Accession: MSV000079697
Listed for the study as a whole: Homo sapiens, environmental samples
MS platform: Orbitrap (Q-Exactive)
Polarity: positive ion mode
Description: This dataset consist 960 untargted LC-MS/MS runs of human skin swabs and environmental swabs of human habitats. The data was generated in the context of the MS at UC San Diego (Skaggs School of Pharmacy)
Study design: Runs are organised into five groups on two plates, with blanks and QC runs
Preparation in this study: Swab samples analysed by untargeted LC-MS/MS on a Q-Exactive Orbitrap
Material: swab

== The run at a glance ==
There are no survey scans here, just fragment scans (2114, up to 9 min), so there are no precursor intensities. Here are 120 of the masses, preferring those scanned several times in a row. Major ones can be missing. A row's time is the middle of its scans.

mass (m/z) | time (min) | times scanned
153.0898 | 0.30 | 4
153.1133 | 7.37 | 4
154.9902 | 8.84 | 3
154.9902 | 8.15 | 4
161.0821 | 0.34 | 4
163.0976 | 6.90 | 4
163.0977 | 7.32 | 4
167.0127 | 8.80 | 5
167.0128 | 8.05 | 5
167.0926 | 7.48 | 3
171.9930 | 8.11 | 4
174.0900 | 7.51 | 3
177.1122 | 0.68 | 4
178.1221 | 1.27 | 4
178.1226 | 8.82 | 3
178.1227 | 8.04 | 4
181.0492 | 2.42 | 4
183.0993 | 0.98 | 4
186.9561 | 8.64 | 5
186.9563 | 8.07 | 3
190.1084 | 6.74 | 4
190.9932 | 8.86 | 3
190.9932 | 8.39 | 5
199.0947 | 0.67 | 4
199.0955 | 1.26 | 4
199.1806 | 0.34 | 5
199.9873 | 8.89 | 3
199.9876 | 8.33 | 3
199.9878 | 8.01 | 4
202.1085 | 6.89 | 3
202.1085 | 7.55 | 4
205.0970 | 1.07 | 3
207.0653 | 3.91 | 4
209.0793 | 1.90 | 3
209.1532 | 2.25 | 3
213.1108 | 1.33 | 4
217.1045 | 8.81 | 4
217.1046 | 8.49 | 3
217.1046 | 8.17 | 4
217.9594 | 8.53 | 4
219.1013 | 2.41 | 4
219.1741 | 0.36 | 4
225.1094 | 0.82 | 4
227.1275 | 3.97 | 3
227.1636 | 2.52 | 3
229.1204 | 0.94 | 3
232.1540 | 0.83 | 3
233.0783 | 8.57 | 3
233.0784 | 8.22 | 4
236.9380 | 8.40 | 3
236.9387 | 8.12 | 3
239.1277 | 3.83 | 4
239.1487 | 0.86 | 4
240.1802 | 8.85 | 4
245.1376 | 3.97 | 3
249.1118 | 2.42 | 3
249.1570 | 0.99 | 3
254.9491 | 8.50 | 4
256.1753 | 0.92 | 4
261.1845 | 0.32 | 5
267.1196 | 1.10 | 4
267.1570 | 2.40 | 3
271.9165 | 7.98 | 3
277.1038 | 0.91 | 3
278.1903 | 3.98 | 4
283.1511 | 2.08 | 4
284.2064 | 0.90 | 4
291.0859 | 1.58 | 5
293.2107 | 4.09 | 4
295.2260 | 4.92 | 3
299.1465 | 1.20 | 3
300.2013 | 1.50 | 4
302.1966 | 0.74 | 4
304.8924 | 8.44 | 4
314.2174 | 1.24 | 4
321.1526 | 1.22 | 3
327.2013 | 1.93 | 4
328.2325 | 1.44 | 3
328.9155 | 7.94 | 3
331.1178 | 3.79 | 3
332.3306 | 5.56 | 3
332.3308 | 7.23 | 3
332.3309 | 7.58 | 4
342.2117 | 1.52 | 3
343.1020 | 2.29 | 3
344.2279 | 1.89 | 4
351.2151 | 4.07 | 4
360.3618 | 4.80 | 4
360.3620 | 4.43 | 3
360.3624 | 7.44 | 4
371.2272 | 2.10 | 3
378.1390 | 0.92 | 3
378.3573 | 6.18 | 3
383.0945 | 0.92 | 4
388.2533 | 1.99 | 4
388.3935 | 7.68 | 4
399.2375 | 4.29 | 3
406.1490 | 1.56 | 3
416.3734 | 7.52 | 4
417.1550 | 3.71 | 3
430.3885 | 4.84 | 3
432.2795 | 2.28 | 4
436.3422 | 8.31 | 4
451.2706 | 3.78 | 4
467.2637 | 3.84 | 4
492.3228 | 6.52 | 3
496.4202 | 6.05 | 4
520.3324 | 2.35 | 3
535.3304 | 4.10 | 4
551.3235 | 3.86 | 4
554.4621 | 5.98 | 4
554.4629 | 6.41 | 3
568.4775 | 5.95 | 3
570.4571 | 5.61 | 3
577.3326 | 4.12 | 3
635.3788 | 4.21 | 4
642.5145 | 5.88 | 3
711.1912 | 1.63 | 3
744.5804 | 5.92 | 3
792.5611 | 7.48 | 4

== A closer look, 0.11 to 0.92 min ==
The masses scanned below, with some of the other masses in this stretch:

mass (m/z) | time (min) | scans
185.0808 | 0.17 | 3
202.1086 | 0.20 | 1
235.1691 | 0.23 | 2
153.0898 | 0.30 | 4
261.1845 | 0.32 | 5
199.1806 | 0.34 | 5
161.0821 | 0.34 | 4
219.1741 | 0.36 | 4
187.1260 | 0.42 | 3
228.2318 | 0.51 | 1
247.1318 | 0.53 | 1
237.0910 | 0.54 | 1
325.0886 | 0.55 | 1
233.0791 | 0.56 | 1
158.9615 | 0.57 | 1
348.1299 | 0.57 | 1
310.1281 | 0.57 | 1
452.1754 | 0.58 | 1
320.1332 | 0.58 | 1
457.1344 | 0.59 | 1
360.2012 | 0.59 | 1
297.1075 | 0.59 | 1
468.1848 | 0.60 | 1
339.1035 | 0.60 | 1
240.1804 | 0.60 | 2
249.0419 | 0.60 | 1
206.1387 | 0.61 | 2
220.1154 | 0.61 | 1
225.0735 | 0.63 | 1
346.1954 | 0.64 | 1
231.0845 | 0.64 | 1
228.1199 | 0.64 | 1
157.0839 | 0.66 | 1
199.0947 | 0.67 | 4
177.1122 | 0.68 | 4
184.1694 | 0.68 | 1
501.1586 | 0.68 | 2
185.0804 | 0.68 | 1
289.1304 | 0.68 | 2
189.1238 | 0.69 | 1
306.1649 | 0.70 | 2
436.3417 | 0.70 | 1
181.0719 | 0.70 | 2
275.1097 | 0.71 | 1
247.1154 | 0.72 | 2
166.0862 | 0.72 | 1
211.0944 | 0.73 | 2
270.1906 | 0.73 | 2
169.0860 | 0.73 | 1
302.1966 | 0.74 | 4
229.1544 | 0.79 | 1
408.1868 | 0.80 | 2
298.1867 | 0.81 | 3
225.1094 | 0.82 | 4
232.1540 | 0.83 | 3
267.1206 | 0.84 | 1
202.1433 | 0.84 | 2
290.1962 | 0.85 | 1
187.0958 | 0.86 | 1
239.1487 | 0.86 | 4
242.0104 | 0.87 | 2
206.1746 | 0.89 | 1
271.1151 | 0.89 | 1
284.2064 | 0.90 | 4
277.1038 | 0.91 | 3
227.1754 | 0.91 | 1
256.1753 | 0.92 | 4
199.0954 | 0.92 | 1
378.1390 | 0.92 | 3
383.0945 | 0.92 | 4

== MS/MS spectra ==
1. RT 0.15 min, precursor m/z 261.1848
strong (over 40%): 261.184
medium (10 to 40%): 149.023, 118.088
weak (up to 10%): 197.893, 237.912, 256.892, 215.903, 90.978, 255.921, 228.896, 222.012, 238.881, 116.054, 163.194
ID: Tentative composition C17H25O2+. A better scan would help confirm this.

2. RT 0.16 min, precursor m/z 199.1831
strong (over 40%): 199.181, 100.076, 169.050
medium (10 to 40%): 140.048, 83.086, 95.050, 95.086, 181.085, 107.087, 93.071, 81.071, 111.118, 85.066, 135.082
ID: Unassigned.

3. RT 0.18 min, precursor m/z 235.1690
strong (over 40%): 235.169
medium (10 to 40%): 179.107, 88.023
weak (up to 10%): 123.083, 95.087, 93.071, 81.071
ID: [M+H]+ of C15H22O2; best candidate, uncertain: 3,5-Ditert-butyl-4-hydroxybenzaldehyde, CC(C)(C)c1cc(C=O)cc(C(C)(C)C)c1O.

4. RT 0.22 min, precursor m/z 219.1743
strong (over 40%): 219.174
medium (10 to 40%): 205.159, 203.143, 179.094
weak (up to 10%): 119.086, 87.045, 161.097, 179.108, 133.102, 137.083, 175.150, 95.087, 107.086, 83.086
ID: Tentative composition C15H23O+.
Peak formulas, by exact mass: 83.086 C6H11+ loss of C9H12O; 107.086 C8H11+ loss of C7H12O; 119.086 C9H11+ loss of C6H12O; 161.097 C11H13O+ loss of C4H10; 203.143 C14H19O+ loss of CH4; 205.159 C14H21O+ loss of CH2; 219.174 C15H23O+ precursor
Chance of each structure for C15H24O2 [M+H-H2O]+: 0.48 3,5-Di-tert-butyl-4-hydroxybenzyl alcohol, CC(C)(C)c1cc(CO)cc(C(C)(C)C)c1O; 0.07 2,6-di-tert-butyl-4-methoxyphenol, COc1cc(C(C)(C)C)c(O)c(C(C)(C)C)c1; 0.03 2,5-Di-tert-butyl-4-methoxyphenol, COc1cc(C(C)(C)C)c(O)cc1C(C)(C)C; 0.42 not listed

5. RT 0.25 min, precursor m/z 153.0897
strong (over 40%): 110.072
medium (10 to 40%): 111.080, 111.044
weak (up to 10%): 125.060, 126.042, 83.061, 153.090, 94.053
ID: Ion C9H13O2+, likely [M+H]+ of C9H12O2; structure open.

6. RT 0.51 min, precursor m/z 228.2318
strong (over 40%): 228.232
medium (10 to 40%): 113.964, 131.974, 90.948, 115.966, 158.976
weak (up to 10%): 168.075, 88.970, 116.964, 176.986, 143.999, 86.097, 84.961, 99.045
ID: Tentative composition C14H30NO+. A better scan would help confirm this.

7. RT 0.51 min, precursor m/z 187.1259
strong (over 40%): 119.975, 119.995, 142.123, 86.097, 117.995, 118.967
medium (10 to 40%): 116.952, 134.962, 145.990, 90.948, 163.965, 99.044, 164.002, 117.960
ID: Tentative composition C9H19N2S+. A better scan would help confirm this. Some main peaks are unassigned, so the spectrum may be mixed.

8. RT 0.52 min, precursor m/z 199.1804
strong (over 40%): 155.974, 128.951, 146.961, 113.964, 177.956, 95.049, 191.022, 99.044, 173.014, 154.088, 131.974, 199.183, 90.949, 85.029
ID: Tentative composition C11H23N2O+. This ion alone may not settle the call. Some main peaks are unassigned, so the spectrum may be mixed.

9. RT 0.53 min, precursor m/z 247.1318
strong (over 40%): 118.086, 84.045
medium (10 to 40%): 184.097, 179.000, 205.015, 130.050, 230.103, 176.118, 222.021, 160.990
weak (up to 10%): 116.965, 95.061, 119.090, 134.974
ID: Fragments with one fitting formula: 95.061 C5H7N2+, 84.045 C4H6NO+. Commonly read as 84.045 (glutamate or glutamine fragment), though other structures fit.

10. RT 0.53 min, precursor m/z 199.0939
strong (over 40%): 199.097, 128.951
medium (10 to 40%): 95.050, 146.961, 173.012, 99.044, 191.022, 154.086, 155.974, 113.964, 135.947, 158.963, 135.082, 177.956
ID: Unknown.

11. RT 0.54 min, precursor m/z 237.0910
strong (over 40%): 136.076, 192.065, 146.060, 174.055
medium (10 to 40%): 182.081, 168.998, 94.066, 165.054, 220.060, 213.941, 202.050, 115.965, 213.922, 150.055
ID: Fragments with one fitting formula: 94.066 C6H8N+.

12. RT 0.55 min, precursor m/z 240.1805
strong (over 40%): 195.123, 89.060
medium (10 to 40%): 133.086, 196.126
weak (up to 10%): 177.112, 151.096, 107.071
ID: [M+NH4]+ of C10H22O5, probably 3,6,9,12-Tetraoxatetradecan-1-ol, CCOCCOCCOCCOCCO.
Peak formulas, by exact mass: 89.060 C4H9O2+; 107.071 C4H11O3+ (piece *OCCOCCO); 151.096 C6H15O4+ (piece *OCCOCCOCCO); 177.112 C8H17O4+; 195.123 C8H19O5+ loss of C2H7N
Chance of each structure for C10H22O5 [M+NH4]+: 0.73 3,6,9,12-Tetraoxatetradecan-1-ol, CCOCCOCCOCCOCCO; 0.27 not listed

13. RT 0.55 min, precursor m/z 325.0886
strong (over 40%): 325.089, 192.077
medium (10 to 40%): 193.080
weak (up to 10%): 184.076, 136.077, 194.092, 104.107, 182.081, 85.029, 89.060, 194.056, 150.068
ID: Tentative composition C13H18NaO8+. A better scan would help confirm this.
Peak formulas, by exact mass: 85.029 C4H5O2+; 89.060 C4H9O2+; 325.089 C13H18NaO8+ precursor

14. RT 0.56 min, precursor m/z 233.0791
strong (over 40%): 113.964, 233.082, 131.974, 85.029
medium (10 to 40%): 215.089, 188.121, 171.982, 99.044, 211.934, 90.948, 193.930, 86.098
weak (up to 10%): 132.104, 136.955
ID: Fragments with one fitting formula: 99.044 C5H7O2+, 85.029 C4H5O2+.

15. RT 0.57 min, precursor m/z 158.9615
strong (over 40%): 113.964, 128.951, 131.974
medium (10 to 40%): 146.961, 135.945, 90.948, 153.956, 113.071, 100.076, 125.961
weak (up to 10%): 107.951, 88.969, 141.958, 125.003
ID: Likely salt cluster ion.

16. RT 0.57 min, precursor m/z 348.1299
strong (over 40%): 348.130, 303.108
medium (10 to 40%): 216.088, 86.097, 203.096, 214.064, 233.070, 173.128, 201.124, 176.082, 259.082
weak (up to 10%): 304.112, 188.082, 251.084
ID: Likely Kinetin Riboside, OCC1OC(n2cnc3c(NCc4ccco4)ncnc32)C(O)C1O or a close isomer (C15H17N5O5, [M+H]+).
Peak formulas, by exact mass: 86.097 C5H12N+; 176.082 C9H10N3O+ loss of C6H8N2O4; 188.082 C10H10N3O+ loss of C5H8N2O4; 216.088 C10H10N5O+ loss of C5H8O4; 233.070 C13H7N5+•; 259.082 C12H11N4O3+ loss of C3H7NO2; 303.108 C14H15N4O4+ loss of CH3NO; 348.130 C15H18N5O5+ precursor
Chance of each structure for C15H17N5O5 [M+H]+: 0.47 Kinetin Riboside, OCC1OC(n2cnc3c(NCc4ccco4)ncnc32)C(O)C1O; 0.06 CC#Cc1nc(N)c2c(C(N)=O)cn(C3OC(CO)C(O)C3O)c2n1; 0.47 not listed

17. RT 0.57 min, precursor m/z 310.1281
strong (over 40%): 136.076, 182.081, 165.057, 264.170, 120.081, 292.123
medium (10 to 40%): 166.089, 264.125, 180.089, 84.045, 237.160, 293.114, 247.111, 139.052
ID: Composition C15H20NO6+; not identified further. A better scan would help confirm this.

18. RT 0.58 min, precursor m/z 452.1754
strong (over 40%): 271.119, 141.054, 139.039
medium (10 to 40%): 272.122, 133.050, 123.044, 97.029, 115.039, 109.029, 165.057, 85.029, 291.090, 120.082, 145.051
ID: Tentative composition C18H30NO12+.
Peak formulas, by exact mass: 85.029 C4H5O2+; 97.029 C5H5O2+; 109.029 C6H5O2+; 115.039 C5H7O3+; 123.044 C7H7O2+; 133.050 C5H9O4+; 139.039 C7H7O3+; 141.054 C7H9O3+; 165.057 C12H7N+•; 271.119 C13H19O6+ loss of C5H11NO6

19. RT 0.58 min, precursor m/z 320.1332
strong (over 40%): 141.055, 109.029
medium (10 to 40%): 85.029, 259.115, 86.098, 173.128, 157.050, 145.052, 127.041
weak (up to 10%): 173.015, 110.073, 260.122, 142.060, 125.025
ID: Ion C13H22NO8+, likely [M+NH4]+ of C13H18O8; structure open. A better scan would help confirm this.
Peak formulas, by exact mass: 85.029 C4H5O2+; 109.029 C6H5O2+; 141.055 C7H9O3+ loss of C6H13NO5; 157.050 C7H9O4+ loss of C6H13NO4

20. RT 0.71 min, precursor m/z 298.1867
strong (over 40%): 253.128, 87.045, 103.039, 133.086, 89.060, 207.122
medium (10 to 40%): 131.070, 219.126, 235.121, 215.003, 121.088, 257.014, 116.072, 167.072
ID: Tentative composition C12H28NO7+.
Peak formulas, by exact mass: 87.045 C4H7O2+; 89.060 C4H9O2+; 103.039 C4H7O3+; 131.070 C6H11O3+; 207.122 C9H19O5+ loss of C3H9NO2; 253.128 C10H21O7+ loss of C2H7N

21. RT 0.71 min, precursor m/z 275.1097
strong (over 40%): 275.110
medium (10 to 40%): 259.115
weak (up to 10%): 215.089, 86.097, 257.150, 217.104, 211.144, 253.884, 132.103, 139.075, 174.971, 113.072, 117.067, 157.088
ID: Mass differences fit C2H4O2 to 215.089.

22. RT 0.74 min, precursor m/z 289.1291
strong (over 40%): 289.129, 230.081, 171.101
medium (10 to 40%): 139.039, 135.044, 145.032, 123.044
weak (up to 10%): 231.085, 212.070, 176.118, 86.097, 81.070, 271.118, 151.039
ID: Ion C14H17N4O3+, likely [M+H]+ of C14H16N4O3; structure open.
Peak formulas, by exact mass: 81.070 C6H9+; 86.097 C5H12N+; 123.044 C7H7O2+ loss of C7H10N4O; 135.044 C8H7O2+ loss of C6H10N4O; 139.039 C7H7O3+ loss of C7H10N4; 151.039 C8H7O3+ loss of C6H10N4; 176.118 C10H14N3+ loss of C4H3NO3; 212.070 C13H10NO2+ loss of CH7N3O; 230.081 C13H12NO3+ loss of CH5N3; 271.118 C14H15N4O2+ loss of H2O; 289.129 C14H17N4O3+ precursor

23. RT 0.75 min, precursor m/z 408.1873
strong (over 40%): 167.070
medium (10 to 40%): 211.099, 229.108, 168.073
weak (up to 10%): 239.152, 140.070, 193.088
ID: Tentatively COc1cc(CC(O)CO)cc(OC)c1OC1OC(CO)C(O)C(O)C1O or a related isomer (C17H26O10, [M+NH4]+).
Peak formulas, by exact mass: 167.070 C9H11O3+; 211.099 C14H13NO+•; 229.108 C11H17O5+ loss of C6H13NO5

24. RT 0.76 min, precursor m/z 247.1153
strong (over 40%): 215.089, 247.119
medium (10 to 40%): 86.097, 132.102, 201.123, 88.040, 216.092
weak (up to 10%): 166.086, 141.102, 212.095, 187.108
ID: Mass differences fit CH4O to 215.089. Fragments with one fitting formula: 88.040 C3H6NO2+, 86.097 C5H12N+. Commonly read as 86.097 (leucine or isoleucine immonium), though other structures fit.

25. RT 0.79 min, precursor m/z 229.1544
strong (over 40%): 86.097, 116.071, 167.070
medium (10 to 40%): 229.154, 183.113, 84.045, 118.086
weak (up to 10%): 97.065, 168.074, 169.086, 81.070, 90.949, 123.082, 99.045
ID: Ion C11H21N2O3+, likely [M+H]+ of C11H20N2O3; structure open. Likely class: Carboxylic acids and derivatives.
Peak formulas, by exact mass: 81.070 C6H9+ loss of C5H12N2O3; 84.045 C4H6NO+ loss of C7H15NO2; 86.097 C5H12N+ loss of C6H9NO3; 97.065 C6H9O+ loss of C5H12N2O2; 116.071 C5H10NO2+ loss of C6H11NO; 118.086 C5H12NO2+ loss of C6H9NO; 169.086 C9H13O3+ loss of C2H8N2; 183.113 C9H15N2O2+ loss of C2H6O; 229.154 C11H21N2O3+ precursor

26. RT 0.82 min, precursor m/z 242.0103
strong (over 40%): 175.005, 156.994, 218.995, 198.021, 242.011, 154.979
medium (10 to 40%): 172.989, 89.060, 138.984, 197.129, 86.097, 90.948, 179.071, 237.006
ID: Probably not a sample metabolite as such: iron adduct ion, FeC8H12NO4+.

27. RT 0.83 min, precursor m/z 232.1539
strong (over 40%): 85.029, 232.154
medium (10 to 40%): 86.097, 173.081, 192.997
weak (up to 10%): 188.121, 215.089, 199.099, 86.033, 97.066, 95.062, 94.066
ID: Composition C11H22NO4+; not identified further. A better scan would help confirm this.
Peak formulas, by exact mass: 85.029 C4H5O2+ loss of C7H17NO2; 86.097 C5H12N+ loss of C6H10O4; 173.081 C8H13O4+ loss of C3H9N; 232.154 C11H22NO4+ precursor

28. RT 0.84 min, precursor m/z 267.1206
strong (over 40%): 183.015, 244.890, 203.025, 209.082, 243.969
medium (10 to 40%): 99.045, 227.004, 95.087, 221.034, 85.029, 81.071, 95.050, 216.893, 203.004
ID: Unassigned.

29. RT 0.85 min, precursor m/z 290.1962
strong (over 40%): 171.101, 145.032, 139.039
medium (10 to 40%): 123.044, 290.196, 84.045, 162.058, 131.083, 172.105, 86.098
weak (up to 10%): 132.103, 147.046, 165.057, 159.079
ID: Fragments with one fitting formula: 84.045 C4H6NO+. Commonly read as 84.045 (glutamate or glutamine fragment), though other structures fit.

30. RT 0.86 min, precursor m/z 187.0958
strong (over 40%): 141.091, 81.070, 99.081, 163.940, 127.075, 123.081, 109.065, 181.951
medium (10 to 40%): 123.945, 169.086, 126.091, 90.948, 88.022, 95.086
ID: Mass differences fit H2O to 169.086, CH2O2 to 141.091, C2H4O2 to 127.075, CH2O2 + H2O to 123.081. Fragments with one fitting formula: 141.091 C8H13O2+, 127.075 C7H11O2+, 126.091 C7H12NO+, 123.081 C8H11O+, 109.065 C7H9O+, 99.081 C6H11O+, 95.086 C7H11+, 81.070 C6H9+.

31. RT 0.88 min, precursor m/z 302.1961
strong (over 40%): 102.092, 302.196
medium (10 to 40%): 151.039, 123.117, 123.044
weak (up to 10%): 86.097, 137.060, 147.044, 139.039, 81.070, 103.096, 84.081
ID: [M+H]+ of C15H27NO5, probably CC1(C)CC(OC(=O)CCC(=O)O)CC(C)(C)N1CCO.
Peak formulas, by exact mass: 81.070 C6H9+; 84.081 C5H10N+ tetrahydropyridinium (piperidine type); 86.097 C5H12N+; 102.092 C5H12NO+; 123.044 C7H7O2+; 123.117 C9H15+ loss of C6H13NO5; 137.060 C8H9O2+; 139.039 C7H7O3+; 147.044 C9H7O2+; 151.039 C8H7O3+; 302.196 C15H28NO5+ precursor
Chance of each structure for C15H27NO5 [M+H]+: 0.71 CC1(C)CC(OC(=O)CCC(=O)O)CC(C)(C)N1CCO; 0.29 not listed

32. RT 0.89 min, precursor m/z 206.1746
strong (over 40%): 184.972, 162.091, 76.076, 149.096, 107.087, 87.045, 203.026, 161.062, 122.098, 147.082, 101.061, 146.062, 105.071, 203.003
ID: Tentative composition C10H24NO3+. Some main peaks are unassigned, so the spectrum may be mixed.

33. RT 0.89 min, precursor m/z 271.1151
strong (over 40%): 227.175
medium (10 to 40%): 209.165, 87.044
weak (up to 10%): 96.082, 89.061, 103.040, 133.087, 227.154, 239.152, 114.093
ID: Tentative composition C11H20NaO6+. This spectrum alone may not be enough to confirm it. Some main peaks are unassigned, so the spectrum may be mixed.

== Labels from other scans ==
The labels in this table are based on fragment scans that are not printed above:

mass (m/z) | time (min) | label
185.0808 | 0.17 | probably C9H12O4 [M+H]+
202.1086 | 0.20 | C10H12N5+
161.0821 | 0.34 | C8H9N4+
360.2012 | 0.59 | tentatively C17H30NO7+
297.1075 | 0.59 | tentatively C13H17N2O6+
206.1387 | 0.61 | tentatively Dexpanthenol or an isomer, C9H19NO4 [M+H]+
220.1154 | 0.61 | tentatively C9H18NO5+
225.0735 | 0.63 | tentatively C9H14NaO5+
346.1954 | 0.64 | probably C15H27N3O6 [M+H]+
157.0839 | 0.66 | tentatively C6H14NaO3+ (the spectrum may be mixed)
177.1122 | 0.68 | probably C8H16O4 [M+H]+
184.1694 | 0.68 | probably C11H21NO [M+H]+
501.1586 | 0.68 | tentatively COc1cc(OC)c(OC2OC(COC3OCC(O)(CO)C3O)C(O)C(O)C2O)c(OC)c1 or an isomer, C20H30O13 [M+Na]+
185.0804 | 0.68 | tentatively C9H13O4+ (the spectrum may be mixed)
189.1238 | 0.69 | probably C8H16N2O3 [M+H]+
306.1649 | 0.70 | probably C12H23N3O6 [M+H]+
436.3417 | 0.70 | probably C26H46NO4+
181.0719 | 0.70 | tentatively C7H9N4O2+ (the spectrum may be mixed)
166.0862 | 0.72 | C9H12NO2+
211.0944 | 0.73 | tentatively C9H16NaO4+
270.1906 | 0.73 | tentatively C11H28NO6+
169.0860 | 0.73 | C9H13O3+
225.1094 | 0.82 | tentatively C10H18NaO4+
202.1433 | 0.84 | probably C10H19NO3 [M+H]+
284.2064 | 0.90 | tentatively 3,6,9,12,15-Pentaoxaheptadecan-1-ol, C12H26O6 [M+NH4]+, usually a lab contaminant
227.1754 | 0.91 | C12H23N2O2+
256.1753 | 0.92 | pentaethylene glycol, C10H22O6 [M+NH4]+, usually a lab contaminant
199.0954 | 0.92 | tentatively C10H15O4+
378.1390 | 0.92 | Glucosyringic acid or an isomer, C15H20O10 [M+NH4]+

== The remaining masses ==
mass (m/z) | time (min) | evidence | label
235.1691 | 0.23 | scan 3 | tentatively 3,5-Ditert-butyl-4-hydroxybenzaldehyde, C15H22O2 [M+H]+, usually a lab contaminant
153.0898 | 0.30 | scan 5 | probably C9H12O2 [M+H]+
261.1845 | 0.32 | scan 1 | tentatively C17H25O2+
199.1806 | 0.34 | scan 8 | tentatively C11H23N2O+ (the spectrum may be mixed)
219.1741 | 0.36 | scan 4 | tentatively C15H23O+
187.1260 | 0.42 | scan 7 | tentatively C9H19N2S+ (the spectrum may be mixed)
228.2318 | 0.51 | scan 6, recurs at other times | tentatively C14H30NO+ (perhaps background, or a peak's tail)
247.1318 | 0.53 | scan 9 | no label
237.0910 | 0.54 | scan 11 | no label
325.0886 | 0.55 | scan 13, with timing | probably [M+Na]+ of the molecule that gives 320.1332 (C13H18O8)
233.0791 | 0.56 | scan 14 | no label
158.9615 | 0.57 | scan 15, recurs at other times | probably a salt cluster ion (perhaps background, or a peak's tail)
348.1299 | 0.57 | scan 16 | likely Kinetin Riboside or an isomer, C15H17N5O5 [M+H]+
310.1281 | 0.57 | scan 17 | probably C15H20NO6+
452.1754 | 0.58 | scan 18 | tentatively C18H30NO12+
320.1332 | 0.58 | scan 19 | probably C13H18O8 [M+NH4]+
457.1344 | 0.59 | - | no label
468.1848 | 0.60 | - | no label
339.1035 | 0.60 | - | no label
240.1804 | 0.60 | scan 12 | likely 3,6,9,12-Tetraoxatetradecan-1-ol, C10H22O5 [M+NH4]+, usually a lab contaminant
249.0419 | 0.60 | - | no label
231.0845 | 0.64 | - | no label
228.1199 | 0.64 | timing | probably [M+Na]+ of the molecule that gives 206.1387 (tentatively Dexpanthenol or an isomer)
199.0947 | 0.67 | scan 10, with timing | probably [M+Na]+ of the molecule that gives 177.1122 (C8H16O4)
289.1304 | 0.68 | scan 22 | probably C14H16N4O3 [M+H]+
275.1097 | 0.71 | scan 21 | no label
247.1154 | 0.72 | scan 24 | no label
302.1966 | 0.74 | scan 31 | likely CC1(C)CC(OC(=O)CCC(=O)O)CC(C)(C)N1CCO, C15H27NO5 [M+H]+, usually a lab contaminant
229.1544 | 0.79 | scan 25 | probably C11H20N2O3 [M+H]+
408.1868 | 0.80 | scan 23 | tentatively COc1cc(CC(O)CO)cc(OC)c1OC1OC(CO)C(O)C(O)C1O or an isomer, C17H26O10 [M+NH4]+
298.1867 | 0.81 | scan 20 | tentatively C12H28NO7+
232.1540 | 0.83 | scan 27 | probably C11H22NO4+
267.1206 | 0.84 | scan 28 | no label
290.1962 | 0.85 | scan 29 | no label
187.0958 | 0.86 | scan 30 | no label
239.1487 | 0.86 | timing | probably [M+H]+ of the molecule that gives 256.1753 (pentaethylene glycol), usually a lab contaminant
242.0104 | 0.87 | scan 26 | probably an iron adduct ion
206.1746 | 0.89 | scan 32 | tentatively C10H24NO3+ (the spectrum may be mixed)
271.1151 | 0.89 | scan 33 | tentatively C11H20NaO6+ (the spectrum may be mixed)
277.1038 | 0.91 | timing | probably [M+K]+ of the molecule that gives 256.1753 (pentaethylene glycol), usually a lab contaminant
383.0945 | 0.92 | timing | probably [M+Na]+ of the molecule that gives 378.1390 (Glucosyringic acid or an isomer)

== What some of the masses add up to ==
- At 0.58 min, 2 masses probably come from one molecule, C13H18O8: 320.1332 [M+NH4]+ and 325.0886 [M+Na]+.
- At 0.61 min, 2 masses probably come from one molecule, tentatively Dexpanthenol or an isomer (C9H19NO4): 206.1387 [M+H]+ and 228.1199 [M+Na]+.
- At 0.68 min, 2 masses probably come from one molecule, C8H16O4: 177.1122 [M+H]+ and 199.0947 [M+Na]+.
- At 0.92 min, 3 masses probably come from one molecule, pentaethylene glycol (C10H22O6), usually a lab contaminant: 256.1753 [M+NH4]+, 239.1487 [M+H]+ and 277.1038 [M+K]+.
- At 0.92 min, 2 masses probably come from one molecule, Glucosyringic acid or an isomer (C15H20O10): 378.1390 [M+NH4]+ and 383.0945 [M+Na]+.